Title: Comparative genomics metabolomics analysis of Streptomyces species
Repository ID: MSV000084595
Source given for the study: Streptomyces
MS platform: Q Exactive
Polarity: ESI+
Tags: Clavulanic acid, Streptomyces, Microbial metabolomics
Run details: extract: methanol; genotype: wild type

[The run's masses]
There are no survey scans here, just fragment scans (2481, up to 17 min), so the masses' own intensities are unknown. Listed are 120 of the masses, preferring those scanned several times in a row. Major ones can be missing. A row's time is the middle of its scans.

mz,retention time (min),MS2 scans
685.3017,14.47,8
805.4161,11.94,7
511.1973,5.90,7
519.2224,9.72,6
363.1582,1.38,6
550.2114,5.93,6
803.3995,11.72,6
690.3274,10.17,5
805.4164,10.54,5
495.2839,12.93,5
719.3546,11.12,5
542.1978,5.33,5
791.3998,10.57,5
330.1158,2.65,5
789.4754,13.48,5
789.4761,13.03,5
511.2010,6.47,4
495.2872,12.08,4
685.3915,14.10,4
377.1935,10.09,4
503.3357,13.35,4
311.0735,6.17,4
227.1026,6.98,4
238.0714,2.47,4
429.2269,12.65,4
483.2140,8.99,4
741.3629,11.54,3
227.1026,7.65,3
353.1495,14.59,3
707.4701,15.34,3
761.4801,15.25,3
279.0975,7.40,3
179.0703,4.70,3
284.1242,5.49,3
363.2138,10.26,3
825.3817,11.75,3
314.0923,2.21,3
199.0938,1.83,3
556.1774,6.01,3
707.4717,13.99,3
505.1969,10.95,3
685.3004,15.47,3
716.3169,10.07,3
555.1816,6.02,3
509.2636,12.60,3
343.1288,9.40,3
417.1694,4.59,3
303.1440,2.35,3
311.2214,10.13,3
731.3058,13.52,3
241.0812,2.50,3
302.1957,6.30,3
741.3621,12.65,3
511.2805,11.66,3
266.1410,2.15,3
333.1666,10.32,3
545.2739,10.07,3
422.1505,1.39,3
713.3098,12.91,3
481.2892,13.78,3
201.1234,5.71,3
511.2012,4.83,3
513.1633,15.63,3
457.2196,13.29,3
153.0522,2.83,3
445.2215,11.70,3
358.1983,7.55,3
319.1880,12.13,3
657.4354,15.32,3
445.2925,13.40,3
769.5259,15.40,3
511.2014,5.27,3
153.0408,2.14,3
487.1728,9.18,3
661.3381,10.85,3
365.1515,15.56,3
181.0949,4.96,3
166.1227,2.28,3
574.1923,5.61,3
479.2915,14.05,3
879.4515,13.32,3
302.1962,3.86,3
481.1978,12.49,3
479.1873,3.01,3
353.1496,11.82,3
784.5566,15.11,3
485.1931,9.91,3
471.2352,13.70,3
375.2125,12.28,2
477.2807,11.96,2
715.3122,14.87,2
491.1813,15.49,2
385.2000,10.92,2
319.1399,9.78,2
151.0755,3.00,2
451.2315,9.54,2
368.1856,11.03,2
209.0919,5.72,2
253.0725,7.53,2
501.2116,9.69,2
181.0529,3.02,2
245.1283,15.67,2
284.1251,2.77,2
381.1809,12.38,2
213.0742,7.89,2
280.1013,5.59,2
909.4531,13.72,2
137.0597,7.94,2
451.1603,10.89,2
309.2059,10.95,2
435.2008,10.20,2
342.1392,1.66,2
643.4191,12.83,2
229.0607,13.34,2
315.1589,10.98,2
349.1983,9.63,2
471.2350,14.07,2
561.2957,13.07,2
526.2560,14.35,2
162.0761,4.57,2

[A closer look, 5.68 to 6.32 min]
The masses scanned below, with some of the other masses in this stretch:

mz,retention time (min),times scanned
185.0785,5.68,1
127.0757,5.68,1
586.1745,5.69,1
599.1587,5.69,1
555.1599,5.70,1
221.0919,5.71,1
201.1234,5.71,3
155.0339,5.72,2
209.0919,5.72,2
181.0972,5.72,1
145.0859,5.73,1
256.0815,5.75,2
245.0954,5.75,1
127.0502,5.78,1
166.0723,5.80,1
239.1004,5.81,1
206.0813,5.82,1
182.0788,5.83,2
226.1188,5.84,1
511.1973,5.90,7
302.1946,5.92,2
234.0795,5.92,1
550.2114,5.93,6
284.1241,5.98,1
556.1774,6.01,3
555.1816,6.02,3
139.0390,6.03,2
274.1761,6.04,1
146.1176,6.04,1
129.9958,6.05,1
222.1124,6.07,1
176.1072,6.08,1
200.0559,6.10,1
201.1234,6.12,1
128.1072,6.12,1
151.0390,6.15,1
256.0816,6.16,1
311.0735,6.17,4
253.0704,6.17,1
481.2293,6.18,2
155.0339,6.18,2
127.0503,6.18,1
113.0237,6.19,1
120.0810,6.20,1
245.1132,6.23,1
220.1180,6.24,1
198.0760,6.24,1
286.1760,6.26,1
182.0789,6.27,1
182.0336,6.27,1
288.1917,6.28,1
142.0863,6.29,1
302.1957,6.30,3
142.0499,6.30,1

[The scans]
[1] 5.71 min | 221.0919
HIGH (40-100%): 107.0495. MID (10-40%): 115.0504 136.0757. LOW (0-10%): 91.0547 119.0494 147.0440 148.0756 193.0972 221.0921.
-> [M+H]+ of C11H12N2O3; probably O=C1CNC(=O)C(Cc2ccc(O)cc2)N1 or a near isomer. Estimated probability 0.72. Class: Carboxylic acids and derivatives.
Peak assignments: 107.0495 C7H7O+; 115.0504 C4H7N2O2+; 136.0757 C8H10NO+ loss of C3H3NO2; 147.0440 C9H7O2+ loss of C2H6N2O; 193.0972 C10H13N2O2+ loss of CO; 221.0921 C11H13N2O3+ precursor

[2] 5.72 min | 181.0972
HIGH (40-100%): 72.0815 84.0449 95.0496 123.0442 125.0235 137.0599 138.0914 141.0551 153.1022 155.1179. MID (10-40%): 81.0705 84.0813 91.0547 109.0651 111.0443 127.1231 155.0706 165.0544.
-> Best ion formula, uncertain: C9H13N2O2+. Estimated probability 0.84.
Peak assignments: 72.0815 C4H10N+; 81.0705 C6H9+; 84.0449 C4H6NO+ loss of C5H7NO; 84.0813 C5H10N+ loss of C4H3NO2; 91.0547 C7H7+ loss of C2H6N2O2; 95.0496 C6H7O+ loss of C3H6N2O; 109.0651 C7H9O+ loss of C2H4N2O; 111.0443 C6H7O2+ loss of C3H6N2; 123.0442 C7H7O2+ loss of C2H6N2; 137.0599 C8H9O2+ loss of CH4N2; 138.0914 C8H12NO+ loss of HNCO; 153.1022 C8H13N2O+ loss of CO

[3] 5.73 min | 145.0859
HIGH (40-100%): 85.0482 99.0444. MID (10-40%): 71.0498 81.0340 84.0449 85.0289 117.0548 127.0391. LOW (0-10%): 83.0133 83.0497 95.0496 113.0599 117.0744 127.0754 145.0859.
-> Likely formula C7H12O3 ([M+H]+, ion C7H13O3+). Estimated probability 0.98.
Peak assignments: 71.0498 C4H7O+ loss of C3H6O2; 81.0340 C5H5O+; 85.0289 C4H5O2+ loss of C3H8O; 95.0496 C6H7O+; 99.0444 C5H7O2+ loss of C2H6O; 117.0548 C5H9O3+ loss of C2H4; 127.0754 C7H11O2+ loss of H2O; 145.0859 C7H13O3+ precursor
Structure candidates for C7H12O3 [M+H]+, most likely first: Ethyl levulinate, CCOC(=O)CCC(C)=O, p=0.26; other, p=0.74

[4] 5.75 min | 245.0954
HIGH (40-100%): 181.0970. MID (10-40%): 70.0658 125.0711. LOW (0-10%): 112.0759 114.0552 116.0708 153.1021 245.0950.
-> Best ion formula, uncertain: C10H17N2O3S+. Estimated probability 0.76. Class: Carboxylic acids and derivatives.
Peak assignments: 70.0658 C4H8N+; 112.0759 C6H10NO+; 125.0711 C6H9N2O+; 181.0970 C9H13N2O2+ loss of CH4OS; 245.0950 C10H17N2O3S+ precursor
Structure candidates for C10H16N2O3S [M+H]+, most likely first: Cyclo(L-Pro-OMet), C[S+]([O-])CCC1NC(=O)C2CCCN2C1=O, p=0.11; other, p=0.89

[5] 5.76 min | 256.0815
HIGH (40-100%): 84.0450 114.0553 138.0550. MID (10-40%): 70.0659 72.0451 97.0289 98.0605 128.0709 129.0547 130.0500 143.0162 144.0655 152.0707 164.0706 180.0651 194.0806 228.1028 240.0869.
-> Ion formula C11H14NO6+; adduct and structure open. This scan alone may not settle the call. Estimated probability 0.97.
Peak assignments: 70.0659 C4H8N+; 72.0451 C3H6NO+; 84.0450 C4H6NO+; 97.0289 C5H5O2+; 98.0605 C5H8NO+; 114.0553 C5H8NO2+; 128.0709 C6H10NO2+; 129.0547 C6H9O3+; 130.0500 C5H8NO3+; 138.0550 C7H8NO2+; 144.0655 C6H10NO3+; 152.0707 C8H10NO2+; 164.0706 C9H10NO2+ loss of C2H4O4; 180.0651 C9H10NO3+ loss of C2H4O3; 194.0806 C10H12NO3+ loss of CH2O3

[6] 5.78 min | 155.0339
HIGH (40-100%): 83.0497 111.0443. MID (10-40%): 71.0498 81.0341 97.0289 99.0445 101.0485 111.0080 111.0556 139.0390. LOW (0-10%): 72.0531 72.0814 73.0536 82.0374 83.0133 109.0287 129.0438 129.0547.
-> Ion formula C7H7O4+; adduct and structure open. Estimated probability 0.99.
Peak assignments: 71.0498 C4H7O+ loss of C3O3; 81.0341 C5H5O+ loss of C2H2O3; 83.0133 C4H3O2+ loss of C3H4O2; 83.0497 C5H7O+ loss of C2O3; 97.0289 C5H5O2+ loss of C2H2O2; 99.0445 C5H7O2+ loss of C2O2; 109.0287 C6H5O2+ loss of CH2O2; 111.0080 C5H3O3+ loss of C2H4O; 111.0443 C6H7O2+ loss of CO2

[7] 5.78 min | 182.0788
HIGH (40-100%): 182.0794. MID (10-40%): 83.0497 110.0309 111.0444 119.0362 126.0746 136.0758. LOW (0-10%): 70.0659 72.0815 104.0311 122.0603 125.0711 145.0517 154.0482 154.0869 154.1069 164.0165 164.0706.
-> Ion formula C7H13NNaO3+; adduct and structure open. Another ion of the same compound would help confirm this.

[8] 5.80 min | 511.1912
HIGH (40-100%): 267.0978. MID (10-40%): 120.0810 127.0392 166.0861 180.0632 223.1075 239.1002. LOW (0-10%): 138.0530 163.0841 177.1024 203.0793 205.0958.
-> Small ions: 127.0392 C6H7O3+, 120.0810 C8H10N+. Commonly read as 120.0810 (phenylalanine immonium), though other structures fit.

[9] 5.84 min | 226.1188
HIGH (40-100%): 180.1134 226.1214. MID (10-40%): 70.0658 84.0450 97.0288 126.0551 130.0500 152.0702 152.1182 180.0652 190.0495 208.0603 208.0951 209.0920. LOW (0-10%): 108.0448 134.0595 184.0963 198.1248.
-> Neutral losses: NH3 to 209.0920, CO to 198.1248, CH2O2 to 180.1134, C2H2O3 to 152.1182. Small ions: 152.1182 C8H14N3+, 130.0500 C5H8NO3+, 126.0551 C6H8NO2+, 108.0448 C6H6NO+, 97.0288 C5H5O2+, 84.0450 C4H6NO+. Commonly read as 84.0450 (glutamate or glutamine fragment), though other structures fit.

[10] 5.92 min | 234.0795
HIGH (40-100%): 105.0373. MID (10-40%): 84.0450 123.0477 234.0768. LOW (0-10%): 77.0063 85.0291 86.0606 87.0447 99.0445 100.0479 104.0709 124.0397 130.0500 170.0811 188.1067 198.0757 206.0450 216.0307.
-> Best ion formula, uncertain: C9H16NO4S+. Estimated probability 0.61.
Peak assignments: 77.0063 C2H5OS+; 84.0450 C4H6NO+; 104.0709 C4H10NO2+; 105.0373 C4H9OS+; 123.0477 C4H11O2S+; 130.0500 C5H8NO3+; 170.0811 C8H12NO3+ loss of CH4OS

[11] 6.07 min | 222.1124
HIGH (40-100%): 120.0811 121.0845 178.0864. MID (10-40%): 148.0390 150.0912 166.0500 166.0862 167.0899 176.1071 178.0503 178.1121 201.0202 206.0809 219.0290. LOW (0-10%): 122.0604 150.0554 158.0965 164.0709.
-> Likely formula C12H15NO3 ([M+H]+, ion C12H16NO3+). Estimated probability 0.93.
Peak assignments: 120.0811 C8H10N+; 122.0604 C7H8NO+; 148.0390 C8H6NO2+ loss of C4H10O; 150.0554 C8H8NO2+ loss of C4H8O; 150.0912 C9H12NO+ loss of C3H4O2; 158.0965 C11H12N+ loss of CH2O2 + H2O; 164.0709 C9H10NO2+ loss of C3H6O; 166.0500 C8H8NO3+ loss of C4H8; 166.0862 C9H12NO2+ loss of C3H4O; 176.1071 C11H14NO+ loss of CH2O2; 178.0503 C9H8NO3+ loss of C3H8; 178.0864 C10H12NO2+ loss of C2H4O; 206.0809 C11H12NO3+ loss of CH4

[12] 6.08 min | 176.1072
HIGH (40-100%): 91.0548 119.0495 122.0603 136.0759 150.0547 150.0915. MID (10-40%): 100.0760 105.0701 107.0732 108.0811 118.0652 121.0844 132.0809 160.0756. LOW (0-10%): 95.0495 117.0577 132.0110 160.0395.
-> Ion formula C11H14NO+; adduct and structure open. Estimated probability 1.00.
Peak assignments: 91.0548 C7H7+ loss of C4H7NO; 95.0495 C6H7O+ loss of C5H7N; 100.0760 C5H10NO+ loss of C6H4; 105.0701 C8H9+ loss of C3H5NO; 107.0732 C7H9N+•; 108.0811 C7H10N+ loss of C4H4O; 118.0652 C8H8N+ loss of C3H6O; 119.0495 C8H7O+ loss of C3H7N; 122.0603 C7H8NO+ loss of C4H6; 132.0809 C9H10N+ loss of C2H4O; 136.0759 C8H10NO+ loss of C3H4; 150.0915 C9H12NO+ loss of C2H2; 160.0756 C10H10NO+ loss of CH4

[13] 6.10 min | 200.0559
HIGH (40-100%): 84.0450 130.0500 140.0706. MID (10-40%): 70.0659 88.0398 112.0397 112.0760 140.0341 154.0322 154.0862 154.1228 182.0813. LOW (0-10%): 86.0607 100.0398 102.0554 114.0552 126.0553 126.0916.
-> Neutral losses: C2H4O2 to 140.0341. Formula candidates: C8H10NO5+, score 0.81. Top candidate: [M+H]+ of C8H9NO5. Assuming C8H10NO5+: peaks explained: 140.0341 C6H6NO3+, 130.0500 C5H8NO3+, 126.0553 C6H8NO2+, 114.0552 C5H8NO2+, 112.0760 C6H10NO+, 112.0397 C5H6NO2+, 102.0554 C4H8NO2+, 100.0398 C4H6NO2+, 88.0398 C3H6NO2+, 86.0607 C4H8NO+, 84.0450 C4H6NO+, 70.0659 C4H8N+.

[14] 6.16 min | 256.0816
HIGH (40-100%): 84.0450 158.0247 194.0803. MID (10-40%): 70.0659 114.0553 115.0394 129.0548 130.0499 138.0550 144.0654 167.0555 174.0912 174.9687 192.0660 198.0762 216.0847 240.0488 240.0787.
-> Likely formula C11H13NO6 ([M+H]+, ion C11H14NO6+). Estimated probability 0.87.
Peak assignments: 70.0659 C4H8N+; 84.0450 C4H6NO+; 114.0553 C5H8NO2+; 115.0394 C5H7O3+; 129.0548 C6H9O3+; 130.0499 C5H8NO3+; 138.0550 C7H8NO2+; 144.0654 C6H10NO3+; 167.0555 C5H11O6+ loss of C6H3N; 192.0660 C10H10NO3+ loss of CH2O2 + H2O; 198.0762 C9H12NO4+ loss of C2H2O2
Structure candidates for C11H13NO6 [M+H]+, most likely first: Diroximel, COC(=O)C=CC(=O)OCCN1C(=O)CCC1=O, p=0.10; other, p=0.90

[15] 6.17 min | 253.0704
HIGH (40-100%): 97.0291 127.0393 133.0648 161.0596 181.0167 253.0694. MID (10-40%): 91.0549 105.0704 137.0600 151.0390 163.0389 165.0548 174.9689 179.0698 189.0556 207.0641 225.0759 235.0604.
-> The ion at 127.0393 would be the monomer if this is a proton-bound dimer. Neutral losses: H2O to 235.0604, CH2O2 to 207.0641, CH2O2 + H2O to 189.0556, C2H2O3 to 179.0698. Small ions: 137.0600 C8H9O2+, 127.0393 C6H7O3+, 105.0704 C8H9+.

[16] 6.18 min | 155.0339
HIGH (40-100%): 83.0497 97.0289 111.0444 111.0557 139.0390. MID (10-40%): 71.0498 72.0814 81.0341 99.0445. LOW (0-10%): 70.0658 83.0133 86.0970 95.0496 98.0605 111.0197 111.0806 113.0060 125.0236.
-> Ion formula C7H7O4+; adduct and structure open. Estimated probability 0.99.
Peak assignments: 71.0498 C4H7O+ loss of C3O3; 81.0341 C5H5O+ loss of C2H2O3; 83.0133 C4H3O2+ loss of C3H4O2; 83.0497 C5H7O+ loss of C2O3; 97.0289 C5H5O2+ loss of C2H2O2; 99.0445 C5H7O2+ loss of C2O2; 111.0444 C6H7O2+ loss of CO2; 125.0236 C6H5O3+ loss of CH2O

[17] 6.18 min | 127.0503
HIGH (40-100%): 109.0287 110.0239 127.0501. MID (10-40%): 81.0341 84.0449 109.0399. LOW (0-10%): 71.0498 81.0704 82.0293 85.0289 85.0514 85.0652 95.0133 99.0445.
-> [M+H]+ of C5H6N2O2; best candidate, uncertain: Thymine, Cc1cnc(O)nc1O. Estimated probability 0.52. Class: Diazines.
Peak assignments: 71.0498 C4H7O+ loss of CN2O; 82.0293 C4H4NO+ loss of CH3NO; 84.0449 C4H6NO+ loss of HNCO; 109.0399 C5H5N2O+ loss of H2O; 110.0239 C5H4NO2+ loss of NH3; 127.0501 C5H7N2O2+ precursor
Structure candidates for C5H6N2O2 [M+H]+, most likely first: Thymine, Cc1cnc(O)nc1O, p=0.52; other, p=0.48

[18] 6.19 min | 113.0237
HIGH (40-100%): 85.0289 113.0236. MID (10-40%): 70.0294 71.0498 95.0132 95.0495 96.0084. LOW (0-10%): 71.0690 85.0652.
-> Best ion formula, uncertain: C5H5O3+. Estimated probability 0.53.
Peak assignments: 85.0289 C4H5O2+ loss of CO; 95.0132 C5H3O2+ loss of H2O; 113.0236 C5H5O3+ precursor

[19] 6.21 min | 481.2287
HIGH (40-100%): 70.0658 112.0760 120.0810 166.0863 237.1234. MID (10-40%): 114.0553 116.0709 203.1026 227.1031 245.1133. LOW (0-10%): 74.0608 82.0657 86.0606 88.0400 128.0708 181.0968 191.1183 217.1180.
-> Best ion formula, uncertain: C22H33N4O8+. Estimated probability 0.51.
Peak assignments: 70.0658 C4H8N+; 74.0608 C3H8NO+; 82.0657 C5H8N+; 86.0606 C4H8NO+; 88.0400 C3H6NO2+; 112.0760 C6H10NO+; 114.0553 C5H8NO2+; 116.0709 C5H10NO2+; 120.0810 C8H10N+; 128.0708 C6H10NO2+; 166.0863 C9H12NO2+; 181.0968 C9H13N2O2+; 191.1183 C11H15N2O+; 203.1026 C8H15N2O4+; 217.1180 C9H17N2O4+; 227.1031 C10H15N2O4+; 237.1234 C12H17N2O3+; 245.1133 C10H17N2O5+

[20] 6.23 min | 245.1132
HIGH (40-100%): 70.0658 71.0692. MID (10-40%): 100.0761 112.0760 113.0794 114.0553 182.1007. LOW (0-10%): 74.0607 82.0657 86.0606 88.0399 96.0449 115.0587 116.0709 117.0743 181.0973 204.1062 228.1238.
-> Likely formula C10H16N2O5 ([M+H]+, ion C10H17N2O5+). Estimated probability 0.82. Class: Carboxylic acids and derivatives.
Peak assignments: 70.0658 C4H8N+; 86.0606 C4H8NO+; 88.0399 C3H6NO2+; 100.0761 C5H10NO+; 112.0760 C6H10NO+; 114.0553 C5H8NO2+; 116.0709 C5H10NO2+

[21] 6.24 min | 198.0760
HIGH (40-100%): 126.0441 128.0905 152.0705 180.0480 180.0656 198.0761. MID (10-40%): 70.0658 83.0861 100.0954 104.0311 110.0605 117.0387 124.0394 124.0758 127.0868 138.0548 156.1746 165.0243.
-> Ion formula C9H12NO4+; adduct and structure open.

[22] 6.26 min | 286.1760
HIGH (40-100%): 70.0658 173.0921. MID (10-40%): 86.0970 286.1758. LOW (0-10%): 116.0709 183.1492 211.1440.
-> Tentatively Ile-Pro-Gly, CCC(C)C(N)C(=O)N1CCCC1C(=O)NCC(=O)O or a related isomer (C13H23N3O4, [M+H]+). Estimated probability 0.51. Class: Carboxylic acids and derivatives.
Peak assignments: 70.0658 C4H8N+; 86.0970 C5H12N+; 173.0921 C7H13N2O3+; 183.1492 C10H19N2O+; 211.1440 C11H19N2O2+ loss of C2H5NO2; 286.1758 C13H24N3O4+ precursor

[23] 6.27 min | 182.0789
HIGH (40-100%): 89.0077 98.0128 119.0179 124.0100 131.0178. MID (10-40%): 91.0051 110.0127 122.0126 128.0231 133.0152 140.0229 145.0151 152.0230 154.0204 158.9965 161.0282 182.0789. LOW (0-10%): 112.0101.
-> Ion formula C7H13NNaO3+; adduct and structure open. Another ion of the same compound would help confirm this. Much of the strong signal is not assigned to this ion.

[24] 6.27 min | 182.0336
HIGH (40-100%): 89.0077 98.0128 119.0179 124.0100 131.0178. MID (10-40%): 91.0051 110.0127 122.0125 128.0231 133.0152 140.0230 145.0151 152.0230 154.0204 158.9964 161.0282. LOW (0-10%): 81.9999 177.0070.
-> Neutral losses: CH2O to 152.0230, C2H2O to 140.0230, C2H4O2 to 122.0125.

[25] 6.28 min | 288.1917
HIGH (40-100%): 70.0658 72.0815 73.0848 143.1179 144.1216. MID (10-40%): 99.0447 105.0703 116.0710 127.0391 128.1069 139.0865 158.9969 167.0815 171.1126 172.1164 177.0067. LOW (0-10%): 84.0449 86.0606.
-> Likely formula C13H25N3O4 ([M+H]+, ion C13H26N3O4+). Estimated probability 0.85.
Peak assignments: 70.0658 C4H8N+; 72.0815 C4H10N+; 84.0449 C4H6NO+; 86.0606 C4H8NO+; 99.0447 C5H7O2+; 105.0703 C8H9+; 116.0710 C5H10NO2+; 127.0391 C6H7O3+; 128.1069 C7H14NO+; 139.0865 C7H11N2O+; 143.1179 C7H15N2O+; 171.1126 C8H15N2O2+
Structure candidates for C13H25N3O4 [M+H]+, most likely first: Gly-Ile-Val, CCC(C)C(NC(=O)CN)C(=O)NC(C(=O)O)C(C)C, p=0.14; Ala-Val-Val, CC(N)C(=O)NC(C(=O)NC(C(=O)O)C(C)C)C(C)C, p=0.10; Val-Gly-Ile, CCC(C)C(NC(=O)CNC(=O)C(N)C(C)C)C(=O)O, p=0.10; Val-Ala-Val, CC(NC(=O)C(N)C(C)C)C(=O)NC(C(=O)O)C(C)C, p=0.08; Gly-Leu-Val, CC(C)CC(NC(=O)CN)C(=O)NC(C(=O)O)C(C)C, p=0.04; other, p=0.54

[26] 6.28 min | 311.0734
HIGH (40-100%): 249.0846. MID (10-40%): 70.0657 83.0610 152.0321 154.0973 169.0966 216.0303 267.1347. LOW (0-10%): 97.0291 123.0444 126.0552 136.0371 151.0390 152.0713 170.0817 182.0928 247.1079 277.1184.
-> Small ions: 154.0973 C7H12N3O+, 126.0552 C6H8NO2+, 123.0444 C7H7O2+, 83.0610 C4H7N2+, 70.0657 C4H8N+.

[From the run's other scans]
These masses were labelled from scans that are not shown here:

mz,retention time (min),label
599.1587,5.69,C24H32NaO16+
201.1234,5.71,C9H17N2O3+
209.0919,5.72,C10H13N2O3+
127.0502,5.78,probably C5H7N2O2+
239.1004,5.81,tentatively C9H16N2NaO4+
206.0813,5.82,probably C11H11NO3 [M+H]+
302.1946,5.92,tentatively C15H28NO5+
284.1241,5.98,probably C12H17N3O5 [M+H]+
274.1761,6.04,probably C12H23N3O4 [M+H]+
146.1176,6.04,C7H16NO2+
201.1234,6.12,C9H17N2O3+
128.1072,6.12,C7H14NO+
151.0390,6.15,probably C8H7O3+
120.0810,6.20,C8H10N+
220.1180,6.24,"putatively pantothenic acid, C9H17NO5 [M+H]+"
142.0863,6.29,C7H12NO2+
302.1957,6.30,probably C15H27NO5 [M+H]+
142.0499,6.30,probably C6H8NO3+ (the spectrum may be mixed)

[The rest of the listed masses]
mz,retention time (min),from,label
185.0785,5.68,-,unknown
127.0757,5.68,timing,probably [M+H-H2O]+ of the molecule that gives 145.0859 (C7H12O3)
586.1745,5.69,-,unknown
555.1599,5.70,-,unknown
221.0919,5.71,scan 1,"likely O=C1CNC(=O)C(Cc2ccc(O)cc2)N1 or an isomer, C11H12N2O3 [M+H]+"
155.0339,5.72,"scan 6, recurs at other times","C7H7O4+ (perhaps background, or a peak's tail)"
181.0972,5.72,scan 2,tentatively C9H13N2O2+
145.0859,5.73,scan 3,probably C7H12O3 [M+H]+
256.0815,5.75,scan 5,probably C11H14NO6+
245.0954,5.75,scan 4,tentatively C10H17N2O3S+
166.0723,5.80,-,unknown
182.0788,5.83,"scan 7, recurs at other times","probably C7H13NNaO3+ (perhaps background, or a peak's tail)"
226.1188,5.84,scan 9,unknown
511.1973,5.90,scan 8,unknown
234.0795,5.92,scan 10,tentatively C9H16NO4S+
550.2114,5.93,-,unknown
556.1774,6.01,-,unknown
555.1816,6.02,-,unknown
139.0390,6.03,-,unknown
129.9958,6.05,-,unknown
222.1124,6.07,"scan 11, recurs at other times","probably C12H15NO3 [M+H]+ (perhaps background, or a peak's tail)"
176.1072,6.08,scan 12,C11H14NO+
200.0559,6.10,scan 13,unknown
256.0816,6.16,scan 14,probably C11H13NO6 [M+H]+
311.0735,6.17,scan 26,unknown
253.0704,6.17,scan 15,unknown
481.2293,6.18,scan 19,tentatively C22H33N4O8+
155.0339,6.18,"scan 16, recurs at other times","C7H7O4+ (perhaps background, or a peak's tail)"
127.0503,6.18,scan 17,"tentatively Thymine, C5H6N2O2 [M+H]+"
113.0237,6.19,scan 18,tentatively C5H5O3+
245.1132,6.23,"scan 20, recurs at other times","probably C10H16N2O5 [M+H]+ (perhaps background, or a peak's tail)"
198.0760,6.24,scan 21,probably C9H12NO4+
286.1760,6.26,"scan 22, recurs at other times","tentatively Ile-Pro-Gly or an isomer, C13H23N3O4 [M+H]+ (perhaps background, or a peak's tail)"
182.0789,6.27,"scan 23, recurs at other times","probably C7H13NNaO3+ (the spectrum may be mixed) (perhaps background, or a peak's tail)"
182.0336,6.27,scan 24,unknown
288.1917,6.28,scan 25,probably C13H25N3O4 [M+H]+

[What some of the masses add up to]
- At 5.73 min, 2 masses probably come from one molecule, C7H12O3: 145.0859 [M+H]+ and 127.0757 [M+H-H2O]+.